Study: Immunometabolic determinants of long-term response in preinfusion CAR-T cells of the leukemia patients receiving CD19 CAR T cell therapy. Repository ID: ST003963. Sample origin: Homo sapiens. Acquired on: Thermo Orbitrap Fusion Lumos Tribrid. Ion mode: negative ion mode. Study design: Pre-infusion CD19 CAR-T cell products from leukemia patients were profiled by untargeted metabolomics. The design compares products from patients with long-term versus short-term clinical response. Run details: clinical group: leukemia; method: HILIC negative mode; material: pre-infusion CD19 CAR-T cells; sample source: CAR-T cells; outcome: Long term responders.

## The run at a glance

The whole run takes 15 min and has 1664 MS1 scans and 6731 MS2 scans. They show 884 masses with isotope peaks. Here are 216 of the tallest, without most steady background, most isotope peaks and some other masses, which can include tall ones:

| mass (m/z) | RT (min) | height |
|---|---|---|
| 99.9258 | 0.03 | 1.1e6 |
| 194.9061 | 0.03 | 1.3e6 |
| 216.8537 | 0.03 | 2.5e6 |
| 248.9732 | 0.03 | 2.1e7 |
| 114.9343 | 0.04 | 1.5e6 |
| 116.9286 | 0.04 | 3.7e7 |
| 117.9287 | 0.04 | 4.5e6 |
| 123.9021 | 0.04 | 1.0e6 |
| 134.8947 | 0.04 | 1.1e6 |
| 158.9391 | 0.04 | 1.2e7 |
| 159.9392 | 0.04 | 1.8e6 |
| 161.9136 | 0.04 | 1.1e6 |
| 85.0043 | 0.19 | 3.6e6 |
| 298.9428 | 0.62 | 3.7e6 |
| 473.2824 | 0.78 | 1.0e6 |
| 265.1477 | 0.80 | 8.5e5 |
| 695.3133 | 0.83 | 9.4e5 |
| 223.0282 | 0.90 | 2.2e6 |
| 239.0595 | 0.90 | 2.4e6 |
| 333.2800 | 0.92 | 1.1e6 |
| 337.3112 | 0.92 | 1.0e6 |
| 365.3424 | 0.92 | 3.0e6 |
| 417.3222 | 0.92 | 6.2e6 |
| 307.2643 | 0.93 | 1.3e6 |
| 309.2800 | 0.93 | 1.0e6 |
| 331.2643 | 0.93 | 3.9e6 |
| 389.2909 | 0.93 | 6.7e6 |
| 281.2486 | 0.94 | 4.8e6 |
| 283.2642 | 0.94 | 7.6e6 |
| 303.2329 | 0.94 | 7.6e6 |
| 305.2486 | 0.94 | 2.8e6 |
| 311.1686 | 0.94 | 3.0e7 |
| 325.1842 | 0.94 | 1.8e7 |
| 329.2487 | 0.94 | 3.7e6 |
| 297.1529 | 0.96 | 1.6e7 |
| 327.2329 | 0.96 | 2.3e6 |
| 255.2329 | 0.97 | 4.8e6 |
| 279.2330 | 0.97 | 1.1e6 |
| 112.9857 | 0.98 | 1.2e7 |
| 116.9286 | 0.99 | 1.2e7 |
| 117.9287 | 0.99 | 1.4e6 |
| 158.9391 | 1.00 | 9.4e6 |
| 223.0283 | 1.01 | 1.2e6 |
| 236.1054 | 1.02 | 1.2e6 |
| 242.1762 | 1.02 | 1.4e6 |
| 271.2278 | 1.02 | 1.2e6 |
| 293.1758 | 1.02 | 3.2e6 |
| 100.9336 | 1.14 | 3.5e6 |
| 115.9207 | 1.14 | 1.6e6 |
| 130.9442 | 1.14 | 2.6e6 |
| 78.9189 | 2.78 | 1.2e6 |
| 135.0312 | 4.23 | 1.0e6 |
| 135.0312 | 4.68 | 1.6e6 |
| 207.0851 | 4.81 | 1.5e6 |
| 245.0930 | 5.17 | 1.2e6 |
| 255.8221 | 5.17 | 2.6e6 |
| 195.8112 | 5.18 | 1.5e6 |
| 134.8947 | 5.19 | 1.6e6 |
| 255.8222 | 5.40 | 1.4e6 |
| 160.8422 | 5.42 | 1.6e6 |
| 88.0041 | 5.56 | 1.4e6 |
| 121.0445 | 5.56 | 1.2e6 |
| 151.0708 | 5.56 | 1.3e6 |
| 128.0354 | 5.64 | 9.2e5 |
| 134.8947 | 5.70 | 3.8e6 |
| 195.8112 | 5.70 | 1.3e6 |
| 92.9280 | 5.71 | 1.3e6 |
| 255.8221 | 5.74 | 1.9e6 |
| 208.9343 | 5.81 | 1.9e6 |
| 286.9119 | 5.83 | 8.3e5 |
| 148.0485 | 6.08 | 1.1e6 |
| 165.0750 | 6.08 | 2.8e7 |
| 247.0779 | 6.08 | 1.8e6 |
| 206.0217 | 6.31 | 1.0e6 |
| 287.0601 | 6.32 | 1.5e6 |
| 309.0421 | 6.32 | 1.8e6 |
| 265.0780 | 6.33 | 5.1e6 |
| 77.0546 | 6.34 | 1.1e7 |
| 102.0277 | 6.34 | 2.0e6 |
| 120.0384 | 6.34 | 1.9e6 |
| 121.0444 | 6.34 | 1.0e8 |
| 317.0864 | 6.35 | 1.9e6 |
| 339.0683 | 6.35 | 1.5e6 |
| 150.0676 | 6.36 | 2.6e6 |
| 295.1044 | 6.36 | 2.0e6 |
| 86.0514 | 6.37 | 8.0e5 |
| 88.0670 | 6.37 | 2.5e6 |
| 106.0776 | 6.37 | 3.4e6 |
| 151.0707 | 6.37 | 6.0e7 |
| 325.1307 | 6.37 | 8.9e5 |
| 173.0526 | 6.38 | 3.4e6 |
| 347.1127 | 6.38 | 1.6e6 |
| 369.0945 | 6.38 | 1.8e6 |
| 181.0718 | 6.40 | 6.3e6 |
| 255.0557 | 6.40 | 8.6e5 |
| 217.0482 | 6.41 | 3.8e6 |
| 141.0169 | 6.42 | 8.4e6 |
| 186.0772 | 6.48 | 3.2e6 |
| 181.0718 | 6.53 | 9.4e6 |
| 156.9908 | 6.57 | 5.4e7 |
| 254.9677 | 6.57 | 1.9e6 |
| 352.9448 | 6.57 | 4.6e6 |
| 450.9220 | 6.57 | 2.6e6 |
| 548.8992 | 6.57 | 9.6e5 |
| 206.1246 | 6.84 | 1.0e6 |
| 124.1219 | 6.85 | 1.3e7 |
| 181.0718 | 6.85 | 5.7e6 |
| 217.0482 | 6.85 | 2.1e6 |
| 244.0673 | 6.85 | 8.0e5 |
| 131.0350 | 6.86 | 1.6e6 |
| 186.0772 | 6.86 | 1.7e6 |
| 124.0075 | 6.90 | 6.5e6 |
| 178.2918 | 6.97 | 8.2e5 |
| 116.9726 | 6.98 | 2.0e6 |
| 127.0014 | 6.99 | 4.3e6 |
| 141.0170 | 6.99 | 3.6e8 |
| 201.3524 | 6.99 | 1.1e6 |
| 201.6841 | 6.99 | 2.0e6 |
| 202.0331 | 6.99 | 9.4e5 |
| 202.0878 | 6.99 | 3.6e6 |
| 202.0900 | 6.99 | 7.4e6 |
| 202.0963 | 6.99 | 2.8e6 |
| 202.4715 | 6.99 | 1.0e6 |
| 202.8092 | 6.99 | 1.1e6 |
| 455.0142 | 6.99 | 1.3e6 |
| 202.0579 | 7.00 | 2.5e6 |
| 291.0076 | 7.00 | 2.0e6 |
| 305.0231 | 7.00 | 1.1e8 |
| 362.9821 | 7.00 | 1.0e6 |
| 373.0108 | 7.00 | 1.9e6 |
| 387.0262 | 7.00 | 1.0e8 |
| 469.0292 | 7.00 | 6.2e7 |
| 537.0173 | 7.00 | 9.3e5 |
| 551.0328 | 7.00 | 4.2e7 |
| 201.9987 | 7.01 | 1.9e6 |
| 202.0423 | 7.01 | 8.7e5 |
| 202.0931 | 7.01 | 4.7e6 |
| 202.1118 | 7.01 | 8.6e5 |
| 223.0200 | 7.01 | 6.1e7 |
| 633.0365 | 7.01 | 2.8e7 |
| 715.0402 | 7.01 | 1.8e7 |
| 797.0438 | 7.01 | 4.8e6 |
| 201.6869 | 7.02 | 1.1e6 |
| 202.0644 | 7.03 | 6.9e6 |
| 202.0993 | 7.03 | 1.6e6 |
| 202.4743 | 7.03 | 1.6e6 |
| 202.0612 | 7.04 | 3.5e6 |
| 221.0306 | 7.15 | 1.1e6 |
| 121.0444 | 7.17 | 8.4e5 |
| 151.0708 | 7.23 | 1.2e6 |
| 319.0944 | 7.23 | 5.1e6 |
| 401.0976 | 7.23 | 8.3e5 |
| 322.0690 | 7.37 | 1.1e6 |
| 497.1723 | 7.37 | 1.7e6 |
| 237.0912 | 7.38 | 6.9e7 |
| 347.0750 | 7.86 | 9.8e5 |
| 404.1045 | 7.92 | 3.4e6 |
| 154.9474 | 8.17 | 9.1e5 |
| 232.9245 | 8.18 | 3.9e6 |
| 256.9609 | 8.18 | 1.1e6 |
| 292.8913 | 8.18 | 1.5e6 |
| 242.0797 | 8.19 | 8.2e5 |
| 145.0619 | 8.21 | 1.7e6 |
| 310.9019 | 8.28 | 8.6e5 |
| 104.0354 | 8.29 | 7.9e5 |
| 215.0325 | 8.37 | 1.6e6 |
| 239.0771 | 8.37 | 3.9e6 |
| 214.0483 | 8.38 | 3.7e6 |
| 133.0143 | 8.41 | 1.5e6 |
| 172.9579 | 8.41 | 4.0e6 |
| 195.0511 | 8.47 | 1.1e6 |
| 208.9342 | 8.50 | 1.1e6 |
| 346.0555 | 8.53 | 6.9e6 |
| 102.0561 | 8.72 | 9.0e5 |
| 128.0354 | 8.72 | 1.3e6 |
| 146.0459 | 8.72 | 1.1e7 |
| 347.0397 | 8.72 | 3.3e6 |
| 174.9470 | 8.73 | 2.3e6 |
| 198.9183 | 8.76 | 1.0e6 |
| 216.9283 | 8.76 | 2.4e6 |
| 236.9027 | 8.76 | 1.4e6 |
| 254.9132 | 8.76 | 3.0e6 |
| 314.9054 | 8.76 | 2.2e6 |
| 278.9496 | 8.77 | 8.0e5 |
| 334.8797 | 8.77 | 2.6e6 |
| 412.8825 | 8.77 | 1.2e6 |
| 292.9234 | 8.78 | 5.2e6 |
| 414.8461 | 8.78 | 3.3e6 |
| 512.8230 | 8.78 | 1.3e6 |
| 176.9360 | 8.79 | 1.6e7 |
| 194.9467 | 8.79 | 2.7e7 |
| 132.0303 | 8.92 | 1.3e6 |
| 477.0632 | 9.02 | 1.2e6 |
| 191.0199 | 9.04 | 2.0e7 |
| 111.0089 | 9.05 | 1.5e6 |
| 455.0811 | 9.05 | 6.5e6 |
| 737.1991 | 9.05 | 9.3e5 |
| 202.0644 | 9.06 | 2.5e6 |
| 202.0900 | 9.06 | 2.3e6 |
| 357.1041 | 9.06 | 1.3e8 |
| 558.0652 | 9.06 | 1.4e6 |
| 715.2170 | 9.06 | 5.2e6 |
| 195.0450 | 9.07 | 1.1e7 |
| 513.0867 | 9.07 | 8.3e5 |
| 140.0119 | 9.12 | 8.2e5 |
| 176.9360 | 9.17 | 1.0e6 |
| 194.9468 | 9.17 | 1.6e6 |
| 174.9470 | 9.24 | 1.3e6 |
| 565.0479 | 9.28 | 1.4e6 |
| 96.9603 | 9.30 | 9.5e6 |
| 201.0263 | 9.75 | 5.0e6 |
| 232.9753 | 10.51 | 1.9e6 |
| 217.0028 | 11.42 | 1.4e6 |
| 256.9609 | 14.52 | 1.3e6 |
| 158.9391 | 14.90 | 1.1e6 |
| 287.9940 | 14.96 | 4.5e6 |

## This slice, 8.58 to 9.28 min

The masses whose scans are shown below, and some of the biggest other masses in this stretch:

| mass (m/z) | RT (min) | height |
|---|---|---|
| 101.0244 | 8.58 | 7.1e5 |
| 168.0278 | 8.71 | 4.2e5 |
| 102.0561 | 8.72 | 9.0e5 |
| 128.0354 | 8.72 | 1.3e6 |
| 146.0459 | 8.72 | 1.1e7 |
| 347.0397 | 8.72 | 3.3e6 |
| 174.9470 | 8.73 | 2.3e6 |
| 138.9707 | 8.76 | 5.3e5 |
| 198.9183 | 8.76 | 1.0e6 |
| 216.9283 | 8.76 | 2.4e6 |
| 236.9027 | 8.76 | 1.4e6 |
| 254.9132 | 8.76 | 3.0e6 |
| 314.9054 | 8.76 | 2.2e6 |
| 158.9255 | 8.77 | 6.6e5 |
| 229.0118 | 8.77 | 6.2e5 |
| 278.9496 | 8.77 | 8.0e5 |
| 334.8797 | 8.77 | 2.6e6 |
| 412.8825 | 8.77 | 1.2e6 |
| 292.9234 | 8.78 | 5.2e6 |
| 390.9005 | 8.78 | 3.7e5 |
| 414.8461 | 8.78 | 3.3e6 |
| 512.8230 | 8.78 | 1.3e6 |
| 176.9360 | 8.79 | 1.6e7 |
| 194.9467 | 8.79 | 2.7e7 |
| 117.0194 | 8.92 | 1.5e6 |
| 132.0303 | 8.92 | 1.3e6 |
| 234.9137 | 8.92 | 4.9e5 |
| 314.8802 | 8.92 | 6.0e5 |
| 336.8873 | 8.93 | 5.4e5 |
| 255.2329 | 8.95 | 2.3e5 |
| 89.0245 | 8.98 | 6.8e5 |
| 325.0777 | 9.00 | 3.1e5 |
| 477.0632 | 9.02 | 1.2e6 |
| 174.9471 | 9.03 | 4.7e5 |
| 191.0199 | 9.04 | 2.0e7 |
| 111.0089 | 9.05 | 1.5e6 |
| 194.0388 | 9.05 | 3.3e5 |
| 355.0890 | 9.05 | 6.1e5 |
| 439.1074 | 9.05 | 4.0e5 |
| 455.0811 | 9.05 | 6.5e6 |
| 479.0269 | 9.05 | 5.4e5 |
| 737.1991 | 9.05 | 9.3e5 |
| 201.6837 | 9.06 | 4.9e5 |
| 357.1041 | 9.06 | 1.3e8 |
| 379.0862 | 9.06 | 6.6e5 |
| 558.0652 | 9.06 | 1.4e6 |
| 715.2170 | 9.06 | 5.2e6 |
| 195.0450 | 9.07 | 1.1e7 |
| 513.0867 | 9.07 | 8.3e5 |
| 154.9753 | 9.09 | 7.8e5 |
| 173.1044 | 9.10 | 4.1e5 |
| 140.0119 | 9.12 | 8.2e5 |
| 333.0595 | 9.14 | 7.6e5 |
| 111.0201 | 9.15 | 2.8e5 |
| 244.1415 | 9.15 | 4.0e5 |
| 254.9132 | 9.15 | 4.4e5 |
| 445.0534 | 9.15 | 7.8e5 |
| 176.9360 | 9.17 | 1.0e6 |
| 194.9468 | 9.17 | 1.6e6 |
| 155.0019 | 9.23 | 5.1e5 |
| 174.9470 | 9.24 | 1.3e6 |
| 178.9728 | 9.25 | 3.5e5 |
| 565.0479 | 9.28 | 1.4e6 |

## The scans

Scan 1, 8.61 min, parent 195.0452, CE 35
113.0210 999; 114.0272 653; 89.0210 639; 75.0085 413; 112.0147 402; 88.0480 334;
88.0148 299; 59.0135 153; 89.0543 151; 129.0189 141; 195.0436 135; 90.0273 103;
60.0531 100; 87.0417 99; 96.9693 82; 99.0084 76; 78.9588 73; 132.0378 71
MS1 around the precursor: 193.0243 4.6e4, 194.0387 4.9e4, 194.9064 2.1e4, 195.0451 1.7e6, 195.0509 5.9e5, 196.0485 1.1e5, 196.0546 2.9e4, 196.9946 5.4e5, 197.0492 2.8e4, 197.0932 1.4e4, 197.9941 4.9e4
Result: Fragments with one fitting formula: 75.0085 C2H3O3-, 59.0135 C2H3O2-. Formula: undetermined. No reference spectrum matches.

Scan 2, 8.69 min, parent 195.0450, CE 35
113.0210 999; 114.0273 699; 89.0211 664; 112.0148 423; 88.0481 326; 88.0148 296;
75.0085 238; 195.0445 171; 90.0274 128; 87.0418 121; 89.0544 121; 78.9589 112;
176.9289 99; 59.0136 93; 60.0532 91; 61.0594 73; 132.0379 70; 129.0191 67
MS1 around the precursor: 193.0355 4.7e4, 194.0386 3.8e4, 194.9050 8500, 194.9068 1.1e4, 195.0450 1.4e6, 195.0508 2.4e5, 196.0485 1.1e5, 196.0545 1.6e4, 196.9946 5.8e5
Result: Ion formula probably C5H11N2O4S-. The call may need more than this one scan. Some main peaks are unassigned, so the spectrum may be mixed.

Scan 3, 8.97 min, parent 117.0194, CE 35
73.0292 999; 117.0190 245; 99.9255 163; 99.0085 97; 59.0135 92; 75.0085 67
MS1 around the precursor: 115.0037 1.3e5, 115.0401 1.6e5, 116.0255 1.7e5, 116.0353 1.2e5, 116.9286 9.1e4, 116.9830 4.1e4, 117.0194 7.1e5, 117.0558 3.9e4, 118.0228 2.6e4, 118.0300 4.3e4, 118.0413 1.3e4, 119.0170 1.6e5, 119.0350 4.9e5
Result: Composition C4H5O4-; not identified further. Estimated probability 1.00.
Assigned peaks:
59.0135 = C2H3O2-
73.0292 = C3H5O2-
75.0085 = C2H3O3-
99.0085 = C4H3O3-
117.0190 = C4H5O4- precursor

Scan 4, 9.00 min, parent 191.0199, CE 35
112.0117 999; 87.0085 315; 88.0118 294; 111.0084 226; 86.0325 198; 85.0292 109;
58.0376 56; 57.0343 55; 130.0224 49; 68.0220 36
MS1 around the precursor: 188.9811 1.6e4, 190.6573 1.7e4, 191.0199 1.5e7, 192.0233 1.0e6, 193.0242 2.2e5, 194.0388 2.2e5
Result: Composition C6H7O7-; not identified further. Some main peaks are unassigned, so the spectrum may be mixed.

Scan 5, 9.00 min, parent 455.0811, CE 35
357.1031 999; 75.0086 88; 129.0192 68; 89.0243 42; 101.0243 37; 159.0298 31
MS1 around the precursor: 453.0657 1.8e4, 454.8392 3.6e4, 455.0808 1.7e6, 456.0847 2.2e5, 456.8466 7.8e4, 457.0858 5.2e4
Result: Ion formula probably C12H24O16P-. Estimated probability 0.58.
Assigned peaks:
75.0086 = C2H3O3-
89.0243 = C3H5O3-
129.0192 = C5H5O4-
357.1031 = C12H21O12-

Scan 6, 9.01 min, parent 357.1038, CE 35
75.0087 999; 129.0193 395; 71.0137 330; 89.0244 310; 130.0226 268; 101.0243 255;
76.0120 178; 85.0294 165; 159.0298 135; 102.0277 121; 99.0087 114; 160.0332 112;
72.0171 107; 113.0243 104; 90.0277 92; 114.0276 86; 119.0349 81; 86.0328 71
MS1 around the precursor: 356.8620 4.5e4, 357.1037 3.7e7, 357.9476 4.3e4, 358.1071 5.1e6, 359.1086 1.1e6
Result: [M-H]- of C12H22O12; probably Lactobionic acid, O=C(O)C(O)C(O)C(OC1OC(CO)C(O)C(O)C1O)C(O)CO or a near isomer. Estimated probability 0.87.
Ranked candidates for C12H22O12 [M-H]-:
Lactobionic acid, O=C(O)C(O)C(O)C(OC1OC(CO)C(O)C(O)C1O)C(O)CO: 31%
melibionic acid, O=C(O)C(O)C(O)C(O)C(O)COC1OC(CO)C(O)C(O)C1O: 8%
O=C(O)C(O)C(O)C(OC1OC(O)C(CO)C(O)C1O)C(O)CO: 4%
O=C(OC1(CO)OC(CO)C(O)C1O)C(O)C(O)C(O)C(O)CO: 4%
O=C(O)C(O)C(O)C(O)C(CO)OC1OC(CO)C(O)C(O)C1O (in silico): 4%
something else: 49%
Assigned peaks:
71.0137 = C3H3O2-
75.0087 = C2H3O3-
85.0294 = C4H5O2-
89.0244 = C3H5O3-
99.0087 = C4H3O3-
101.0243 = C4H5O3-
113.0243 = C5H5O3-
119.0349 = C4H7O4-
129.0193 = C5H5O4-
159.0298 = C6H7O5-

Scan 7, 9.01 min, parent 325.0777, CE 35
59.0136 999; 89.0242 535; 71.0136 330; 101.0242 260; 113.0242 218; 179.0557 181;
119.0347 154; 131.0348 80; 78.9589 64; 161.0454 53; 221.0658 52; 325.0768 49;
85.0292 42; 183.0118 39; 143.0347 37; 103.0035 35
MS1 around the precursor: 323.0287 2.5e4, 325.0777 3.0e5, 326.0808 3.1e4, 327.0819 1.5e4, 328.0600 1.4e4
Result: Composition C11H17O11-; not identified further. Estimated probability 0.99.
Assigned peaks:
59.0136 = C2H3O2-
71.0136 = C3H3O2-
85.0292 = C4H5O2-
89.0242 = C3H5O3-
101.0242 = C4H5O3-
113.0242 = C5H5O3-
119.0347 = C4H7O4-
131.0348 = C5H7O4-
161.0454 = C6H9O5-
179.0557 = C6H11O6-
221.0658 = C8H13O7-
325.0768 = C11H17O11- precursor

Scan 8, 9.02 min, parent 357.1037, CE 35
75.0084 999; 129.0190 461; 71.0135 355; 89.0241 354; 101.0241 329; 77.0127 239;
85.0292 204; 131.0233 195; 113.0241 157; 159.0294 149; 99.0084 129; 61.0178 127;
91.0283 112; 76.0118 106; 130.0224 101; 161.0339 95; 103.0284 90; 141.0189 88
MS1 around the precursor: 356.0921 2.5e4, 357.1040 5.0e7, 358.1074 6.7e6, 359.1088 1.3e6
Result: [M-H]- of C12H22O12; probably Lactobionic acid, O=C(O)C(O)C(O)C(OC1OC(CO)C(O)C(O)C1O)C(O)CO or a near isomer. Estimated probability 0.86.
Ranked candidates for C12H22O12 [M-H]-:
Lactobionic acid, O=C(O)C(O)C(O)C(OC1OC(CO)C(O)C(O)C1O)C(O)CO: 31%
melibionic acid, O=C(O)C(O)C(O)C(O)C(O)COC1OC(CO)C(O)C(O)C1O: 8%
O=C(O)C(O)C(O)C(OC1OC(O)C(CO)C(O)C1O)C(O)CO: 4%
O=C(OC1(CO)OC(CO)C(O)C1O)C(O)C(O)C(O)C(O)CO: 4%
O=C(O)C(O)C(O)C(O)C(CO)OC1OC(CO)C(O)C(O)C1O (in silico): 4%
something else: 49%
Assigned peaks:
71.0135 = C3H3O2-
75.0084 = C2H3O3-
85.0292 = C4H5O2-
89.0241 = C3H5O3-
99.0084 = C4H3O3-
101.0241 = C4H5O3-
113.0241 = C5H5O3-
129.0190 = C5H5O4-
141.0189 = C6H5O4-
159.0294 = C6H7O5-

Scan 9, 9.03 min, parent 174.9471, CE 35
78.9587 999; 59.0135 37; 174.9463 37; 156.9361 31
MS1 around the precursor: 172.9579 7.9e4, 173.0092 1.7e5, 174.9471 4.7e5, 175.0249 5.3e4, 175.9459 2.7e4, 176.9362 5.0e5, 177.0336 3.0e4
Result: Likely inorganic or metal-containing ion. Estimated probability 0.80.

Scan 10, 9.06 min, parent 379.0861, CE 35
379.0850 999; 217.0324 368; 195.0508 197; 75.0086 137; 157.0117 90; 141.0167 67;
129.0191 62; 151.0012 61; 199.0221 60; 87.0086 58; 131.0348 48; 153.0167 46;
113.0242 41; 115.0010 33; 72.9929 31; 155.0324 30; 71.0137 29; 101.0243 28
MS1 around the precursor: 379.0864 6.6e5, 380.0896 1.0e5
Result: Appears at about the same time as scan 6, and together they fit one molecule, C12H22O12, as [M-H]- there and [M+Na-2H]- here. [M+Na-2H]- of C12H22O12; probably Lactobionic acid, O=C(O)C(O)C(O)C(OC1OC(CO)C(O)C(O)C1O)C(O)CO or a near isomer. Another ion of the same compound would help confirm this. Estimated probability 0.81.
Assigned peaks:
71.0137 = C3H3O2-
72.9929 = C2HO3-
75.0086 = C2H3O3-
87.0086 = C3H3O3-
101.0243 = C4H5O3-
113.0242 = C5H5O3-
115.0010 = C2H4NaO4-
129.0191 = C5H5O4-
131.0348 = C5H7O4-
141.0167 = C4H6NaO4-
151.0012 = C5H4NaO4-
153.0167 = C5H6NaO4-
155.0324 = C5H8NaO4-
157.0117 = C4H6NaO5-
195.0508 = C6H11O7-
199.0221 = C6H8NaO6-
217.0324 = C6H10NaO7-
379.0850 = C12H20NaO12- precursor

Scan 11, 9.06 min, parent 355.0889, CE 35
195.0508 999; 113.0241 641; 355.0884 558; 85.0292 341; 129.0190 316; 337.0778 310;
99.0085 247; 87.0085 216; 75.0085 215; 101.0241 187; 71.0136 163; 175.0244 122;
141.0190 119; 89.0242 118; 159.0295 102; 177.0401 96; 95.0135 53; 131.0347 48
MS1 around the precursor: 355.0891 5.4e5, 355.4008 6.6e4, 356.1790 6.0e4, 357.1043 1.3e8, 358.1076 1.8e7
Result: C12H19O12-; most likely C12H20O12 as [M-H]-. No structure assigned. Estimated probability 0.95.
Assigned peaks:
71.0136 = C3H3O2-
75.0085 = C2H3O3-
85.0292 = C4H5O2-
87.0085 = C3H3O3-
89.0242 = C3H5O3-
95.0135 = C5H3O2-
99.0085 = C4H3O3-
101.0241 = C4H5O3-
113.0241 = C5H5O3-
129.0190 = C5H5O4-
131.0347 = C5H7O4-
141.0190 = C6H5O4-
159.0295 = C6H7O5-
175.0244 = C6H7O6-
177.0401 = C6H9O6-
195.0508 = C6H11O7-
355.0884 = C12H19O12- precursor

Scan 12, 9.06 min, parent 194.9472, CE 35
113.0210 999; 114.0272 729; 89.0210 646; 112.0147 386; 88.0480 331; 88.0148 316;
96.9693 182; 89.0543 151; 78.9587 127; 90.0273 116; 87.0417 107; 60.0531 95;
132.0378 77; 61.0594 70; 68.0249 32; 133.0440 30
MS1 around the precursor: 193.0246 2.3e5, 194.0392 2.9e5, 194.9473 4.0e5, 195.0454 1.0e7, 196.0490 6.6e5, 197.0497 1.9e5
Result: Likely inorganic or metal-containing ion. A better scan would help confirm this. Estimated probability 0.77. The spectrum may be mixed.

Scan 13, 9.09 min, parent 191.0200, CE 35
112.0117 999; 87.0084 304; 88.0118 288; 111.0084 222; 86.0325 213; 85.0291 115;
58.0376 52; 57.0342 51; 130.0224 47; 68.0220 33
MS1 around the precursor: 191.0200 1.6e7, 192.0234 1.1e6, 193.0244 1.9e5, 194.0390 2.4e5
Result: Composition C6H7O7-; not identified further. Some main peaks are unassigned, so the spectrum may be mixed.

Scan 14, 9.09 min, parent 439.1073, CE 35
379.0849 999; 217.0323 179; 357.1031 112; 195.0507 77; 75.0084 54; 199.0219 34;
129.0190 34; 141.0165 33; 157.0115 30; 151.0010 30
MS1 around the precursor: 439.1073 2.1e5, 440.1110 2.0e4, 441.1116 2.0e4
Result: Comes out with scan 6, and together they fit one molecule, C12H22O12, as [M-H]- there and [M-H+CH3COONa]- here. From this scan alone: Neutral losses: C2H4O2 to 379.0849. Fragments with one fitting formula: 75.0084 C2H3O3-. Formula: undetermined. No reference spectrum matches.

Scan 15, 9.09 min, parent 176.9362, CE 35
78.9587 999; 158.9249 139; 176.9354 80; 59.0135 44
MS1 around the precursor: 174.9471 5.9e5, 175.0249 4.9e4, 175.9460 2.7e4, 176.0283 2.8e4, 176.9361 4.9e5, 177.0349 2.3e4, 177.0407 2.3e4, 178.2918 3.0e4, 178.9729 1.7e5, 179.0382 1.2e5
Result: Neutral losses: H2O to 158.9249, H3PO4 to 78.9587. Formula: undetermined. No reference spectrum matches.

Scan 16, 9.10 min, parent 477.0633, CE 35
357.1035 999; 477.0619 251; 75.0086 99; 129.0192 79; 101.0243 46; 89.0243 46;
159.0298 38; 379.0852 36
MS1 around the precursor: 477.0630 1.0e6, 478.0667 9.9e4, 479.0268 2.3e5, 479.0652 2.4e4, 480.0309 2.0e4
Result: Fragments with one fitting formula: 129.0192 C5H5O4-, 75.0086 C2H3O3-. Formula: undetermined. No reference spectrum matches.

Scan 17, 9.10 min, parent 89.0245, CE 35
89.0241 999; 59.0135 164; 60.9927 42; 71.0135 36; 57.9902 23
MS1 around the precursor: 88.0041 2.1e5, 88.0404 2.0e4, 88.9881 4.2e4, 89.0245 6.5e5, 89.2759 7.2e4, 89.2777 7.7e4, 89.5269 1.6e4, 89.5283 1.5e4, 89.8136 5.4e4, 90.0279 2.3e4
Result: C3H5O3-; most likely C3H6O3 as [M-H]-. No structure assigned. Estimated probability 0.88.
Ranked candidates for C3H6O3 [M-H]-:
3-hydroxypropionic acid, O=C(O)CCO: 49%
Dihydroxyacetone, O=C(CO)CO: 14%
oxetane-2,2-diol, OC1(O)CCO1: 3%
something else: 34%
Assigned peaks:
59.0135 = C2H3O2-
60.9927 = CHO3-
71.0135 = C3H3O2-
89.0241 = C3H5O3- precursor

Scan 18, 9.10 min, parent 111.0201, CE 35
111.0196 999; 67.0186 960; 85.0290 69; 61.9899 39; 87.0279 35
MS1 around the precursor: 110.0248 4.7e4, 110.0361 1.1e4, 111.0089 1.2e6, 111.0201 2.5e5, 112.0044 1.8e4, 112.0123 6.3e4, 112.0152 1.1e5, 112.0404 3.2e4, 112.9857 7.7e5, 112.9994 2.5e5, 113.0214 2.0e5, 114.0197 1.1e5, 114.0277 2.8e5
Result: C4H3N2O2-; most likely C4H4N2O2 as [M-H]-. No structure assigned. The spectrum may be mixed.

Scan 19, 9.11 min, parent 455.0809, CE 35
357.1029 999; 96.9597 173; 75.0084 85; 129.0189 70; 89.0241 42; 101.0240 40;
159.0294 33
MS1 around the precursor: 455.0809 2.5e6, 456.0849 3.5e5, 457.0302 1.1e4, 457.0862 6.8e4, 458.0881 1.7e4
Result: Ion formula probably C12H24O16P-. Estimated probability 0.58.
Assigned peaks:
75.0084 = C2H3O3-
89.0241 = C3H5O3-
101.0240 = C4H5O3-
129.0189 = C5H5O4-
357.1029 = C12H21O12-

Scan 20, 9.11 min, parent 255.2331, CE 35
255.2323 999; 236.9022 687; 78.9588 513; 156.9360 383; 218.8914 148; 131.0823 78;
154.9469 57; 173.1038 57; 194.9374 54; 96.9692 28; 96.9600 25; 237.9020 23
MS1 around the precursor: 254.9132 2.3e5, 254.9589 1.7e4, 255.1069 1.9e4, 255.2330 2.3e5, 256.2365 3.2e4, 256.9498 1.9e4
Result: Ion formula probably C16H31O2-. Some main peaks are unassigned, so the spectrum may be mixed. The spectrum may be mixed.

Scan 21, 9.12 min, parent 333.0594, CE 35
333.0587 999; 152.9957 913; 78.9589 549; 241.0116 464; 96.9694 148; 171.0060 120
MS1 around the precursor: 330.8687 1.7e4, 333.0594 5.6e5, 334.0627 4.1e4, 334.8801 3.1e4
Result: C9H18O11P-; most likely C9H19O11P as [M-H]-. No structure assigned. Estimated probability 1.00.
Ranked candidates for C9H19O11P [M-H]-:
Glycerylphosphoinositol, O=P(O)(OCC(O)CO)OC1C(O)C(O)C(O)C(O)C1O: 49%
O=P(O)(OCC(O)CO)OC1OC(CO)C(O)C(O)C1O: 7%
O=P(O)(OC(CO)CO)OC1C(O)C(O)C(O)C(O)C1O (in silico): 3%
something else: 41%
Assigned peaks:
78.9589 = O3P-
96.9694 = H2O4P-
152.9957 = C3H6O5P-
171.0060 = C3H8O6P-
241.0116 = C6H10O8P-
333.0587 = C9H18O11P- precursor

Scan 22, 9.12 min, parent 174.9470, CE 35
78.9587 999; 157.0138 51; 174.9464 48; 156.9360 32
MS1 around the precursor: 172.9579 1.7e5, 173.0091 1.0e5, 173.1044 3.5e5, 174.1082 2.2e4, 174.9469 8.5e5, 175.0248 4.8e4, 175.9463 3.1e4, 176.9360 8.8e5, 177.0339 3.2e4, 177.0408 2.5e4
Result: Likely inorganic or metal-containing ion. Estimated probability 0.80.

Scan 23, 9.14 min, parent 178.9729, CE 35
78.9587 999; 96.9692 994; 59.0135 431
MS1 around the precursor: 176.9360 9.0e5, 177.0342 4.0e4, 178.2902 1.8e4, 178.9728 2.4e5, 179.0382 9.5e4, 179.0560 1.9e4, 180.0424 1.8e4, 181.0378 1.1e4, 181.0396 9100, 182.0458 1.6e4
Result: Likely salt cluster ion: C2H5O6PNa-. Estimated probability 0.96.

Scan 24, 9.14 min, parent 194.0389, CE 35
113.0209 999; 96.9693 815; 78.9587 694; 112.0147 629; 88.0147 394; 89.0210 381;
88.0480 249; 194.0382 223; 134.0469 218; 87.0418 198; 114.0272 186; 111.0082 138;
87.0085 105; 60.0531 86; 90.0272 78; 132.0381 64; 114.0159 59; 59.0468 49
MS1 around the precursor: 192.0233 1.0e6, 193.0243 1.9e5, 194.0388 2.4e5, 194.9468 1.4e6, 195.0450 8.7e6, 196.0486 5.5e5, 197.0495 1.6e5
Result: Fragments with one fitting formula: 134.0469 C5H4N5-. Commonly read as 134.0469 (deprotonated adenine), though other structures fit. Formula: undetermined. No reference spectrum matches.

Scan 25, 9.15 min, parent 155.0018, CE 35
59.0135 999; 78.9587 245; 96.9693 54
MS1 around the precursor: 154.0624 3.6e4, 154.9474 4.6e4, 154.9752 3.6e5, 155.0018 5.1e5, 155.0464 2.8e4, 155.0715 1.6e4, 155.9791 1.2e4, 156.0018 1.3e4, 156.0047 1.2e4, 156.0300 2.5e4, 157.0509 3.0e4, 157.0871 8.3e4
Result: Likely inorganic or metal-containing ion. Estimated probability 0.80.

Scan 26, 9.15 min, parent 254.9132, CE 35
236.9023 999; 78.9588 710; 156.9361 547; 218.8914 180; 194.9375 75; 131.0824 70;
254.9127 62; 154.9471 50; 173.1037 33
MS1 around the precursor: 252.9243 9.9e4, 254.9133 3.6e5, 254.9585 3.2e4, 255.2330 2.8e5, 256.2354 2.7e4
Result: Likely inorganic or metal-containing ion. Estimated probability 0.80.

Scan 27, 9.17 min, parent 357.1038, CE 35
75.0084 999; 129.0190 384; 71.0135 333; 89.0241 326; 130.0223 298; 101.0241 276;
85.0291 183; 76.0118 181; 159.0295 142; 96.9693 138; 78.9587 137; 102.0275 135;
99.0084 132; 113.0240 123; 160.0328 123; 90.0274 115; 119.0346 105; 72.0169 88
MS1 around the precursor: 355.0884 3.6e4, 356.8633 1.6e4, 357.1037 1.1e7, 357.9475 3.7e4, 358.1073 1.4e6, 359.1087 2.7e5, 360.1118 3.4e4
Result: [M-H]- of C12H22O12; probably Lactobionic acid, O=C(O)C(O)C(O)C(OC1OC(CO)C(O)C(O)C1O)C(O)CO or a near isomer. Estimated probability 0.87.
Ranked candidates for C12H22O12 [M-H]-:
Lactobionic acid, O=C(O)C(O)C(O)C(OC1OC(CO)C(O)C(O)C1O)C(O)CO: 31%
melibionic acid, O=C(O)C(O)C(O)C(O)C(O)COC1OC(CO)C(O)C(O)C1O: 8%
O=C(O)C(O)C(O)C(OC1OC(O)C(CO)C(O)C1O)C(O)CO: 4%
O=C(OC1(CO)OC(CO)C(O)C1O)C(O)C(O)C(O)C(O)CO: 4%
O=C(O)C(O)C(O)C(O)C(CO)OC1OC(CO)C(O)C(O)C1O (in silico): 4%
something else: 49%
Assigned peaks:
71.0135 = C3H3O2-
75.0084 = C2H3O3-
85.0291 = C4H5O2-
89.0241 = C3H5O3-
99.0084 = C4H3O3-
101.0241 = C4H5O3-
113.0240 = C5H5O3-
119.0346 = C4H7O4-
129.0190 = C5H5O4-
159.0295 = C6H7O5-

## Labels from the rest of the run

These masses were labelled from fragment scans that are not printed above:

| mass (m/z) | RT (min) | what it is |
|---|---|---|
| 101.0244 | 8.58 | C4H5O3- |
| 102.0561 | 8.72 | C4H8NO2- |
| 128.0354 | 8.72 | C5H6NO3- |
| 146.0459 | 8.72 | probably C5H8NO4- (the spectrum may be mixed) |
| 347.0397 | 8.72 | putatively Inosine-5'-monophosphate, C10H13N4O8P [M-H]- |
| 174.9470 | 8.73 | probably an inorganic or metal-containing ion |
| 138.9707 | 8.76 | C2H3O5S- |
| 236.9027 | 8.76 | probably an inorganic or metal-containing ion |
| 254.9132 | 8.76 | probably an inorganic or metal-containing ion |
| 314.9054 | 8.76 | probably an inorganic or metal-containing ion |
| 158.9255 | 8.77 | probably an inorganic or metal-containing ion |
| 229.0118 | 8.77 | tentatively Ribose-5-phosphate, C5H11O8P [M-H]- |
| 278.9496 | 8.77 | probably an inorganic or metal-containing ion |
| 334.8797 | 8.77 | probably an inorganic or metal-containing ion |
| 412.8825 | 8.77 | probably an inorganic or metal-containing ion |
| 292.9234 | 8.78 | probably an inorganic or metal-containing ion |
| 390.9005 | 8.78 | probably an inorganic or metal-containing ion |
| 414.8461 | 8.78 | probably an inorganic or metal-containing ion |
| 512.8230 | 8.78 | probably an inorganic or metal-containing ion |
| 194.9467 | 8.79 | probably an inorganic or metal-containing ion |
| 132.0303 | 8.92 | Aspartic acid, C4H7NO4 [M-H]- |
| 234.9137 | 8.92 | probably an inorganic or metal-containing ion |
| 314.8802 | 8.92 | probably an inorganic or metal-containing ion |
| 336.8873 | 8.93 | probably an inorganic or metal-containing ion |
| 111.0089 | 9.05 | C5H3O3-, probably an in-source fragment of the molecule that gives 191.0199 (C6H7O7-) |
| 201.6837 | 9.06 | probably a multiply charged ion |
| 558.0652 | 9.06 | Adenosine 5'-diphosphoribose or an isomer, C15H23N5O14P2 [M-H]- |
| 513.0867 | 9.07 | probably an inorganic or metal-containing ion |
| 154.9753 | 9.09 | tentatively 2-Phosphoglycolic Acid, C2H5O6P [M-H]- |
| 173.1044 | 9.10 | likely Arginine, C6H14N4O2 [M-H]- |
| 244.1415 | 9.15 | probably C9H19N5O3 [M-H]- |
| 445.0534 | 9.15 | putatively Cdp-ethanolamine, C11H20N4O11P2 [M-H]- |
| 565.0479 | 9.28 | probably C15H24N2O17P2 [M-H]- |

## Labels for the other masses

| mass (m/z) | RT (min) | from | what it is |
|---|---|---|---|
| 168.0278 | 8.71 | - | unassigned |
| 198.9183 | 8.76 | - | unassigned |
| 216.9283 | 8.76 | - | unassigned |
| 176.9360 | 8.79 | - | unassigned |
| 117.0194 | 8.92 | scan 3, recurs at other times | C4H5O4- (perhaps background, or a peak's tail) |
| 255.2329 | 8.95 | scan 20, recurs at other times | tentatively C16H31O2- (the spectrum may be mixed) (perhaps background, or a peak's tail) |
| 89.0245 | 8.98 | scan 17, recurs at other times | probably C3H6O3 [M-H]- (perhaps background, or a peak's tail) |
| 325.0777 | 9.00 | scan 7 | C11H17O11- |
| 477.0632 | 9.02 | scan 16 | unassigned |
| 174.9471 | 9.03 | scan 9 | probably an inorganic or metal-containing ion |
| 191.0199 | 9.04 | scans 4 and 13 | probably C6H7O7- (the spectrum may be mixed) |
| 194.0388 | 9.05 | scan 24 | unassigned |
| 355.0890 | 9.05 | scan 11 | probably C12H20O12 [M-H]- |
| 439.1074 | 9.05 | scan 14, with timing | probably [M-H+CH3COONa]- of the molecule that gives 357.1041 (likely Lactobionic acid or an isomer) |
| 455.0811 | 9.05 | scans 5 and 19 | tentatively C12H24O16P- |
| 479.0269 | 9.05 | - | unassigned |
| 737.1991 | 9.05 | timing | probably [2M+Na-2H]- of the molecule that gives 357.1041 (likely Lactobionic acid or an isomer) |
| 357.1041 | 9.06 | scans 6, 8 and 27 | likely Lactobionic acid or an isomer, C12H22O12 [M-H]- |
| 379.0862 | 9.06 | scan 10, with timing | probably [M+Na-2H]- of the molecule that gives 357.1041 (likely Lactobionic acid or an isomer) |
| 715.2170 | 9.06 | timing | probably [2M-H]- of the molecule that gives 357.1041 (likely Lactobionic acid or an isomer) |
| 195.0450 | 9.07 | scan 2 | tentatively C5H11N2O4S- (the spectrum may be mixed) |
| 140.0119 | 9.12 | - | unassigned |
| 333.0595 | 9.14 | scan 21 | probably C9H19O11P [M-H]- |
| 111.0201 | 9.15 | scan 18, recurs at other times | probably C4H4N2O2 [M-H]- (the spectrum may be mixed) (perhaps background, or a peak's tail) |
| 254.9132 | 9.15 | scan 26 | probably an inorganic or metal-containing ion |
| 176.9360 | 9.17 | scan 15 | unassigned |
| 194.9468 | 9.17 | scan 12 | probably an inorganic or metal-containing ion |
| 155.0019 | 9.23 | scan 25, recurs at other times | probably an inorganic or metal-containing ion (perhaps background, or a peak's tail) |
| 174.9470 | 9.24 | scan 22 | probably an inorganic or metal-containing ion |
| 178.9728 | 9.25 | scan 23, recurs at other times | probably a salt cluster ion (perhaps background, or a peak's tail) |

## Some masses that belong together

- At 9.06 min, 5 masses probably come from one molecule, likely Lactobionic acid or an isomer (C12H22O12): 357.1041 [M-H]-, 379.0862 [M+Na-2H]-, 439.1074 [M-H+CH3COONa]-, 715.2170 [2M-H]- and 737.1991 [2M+Na-2H]-.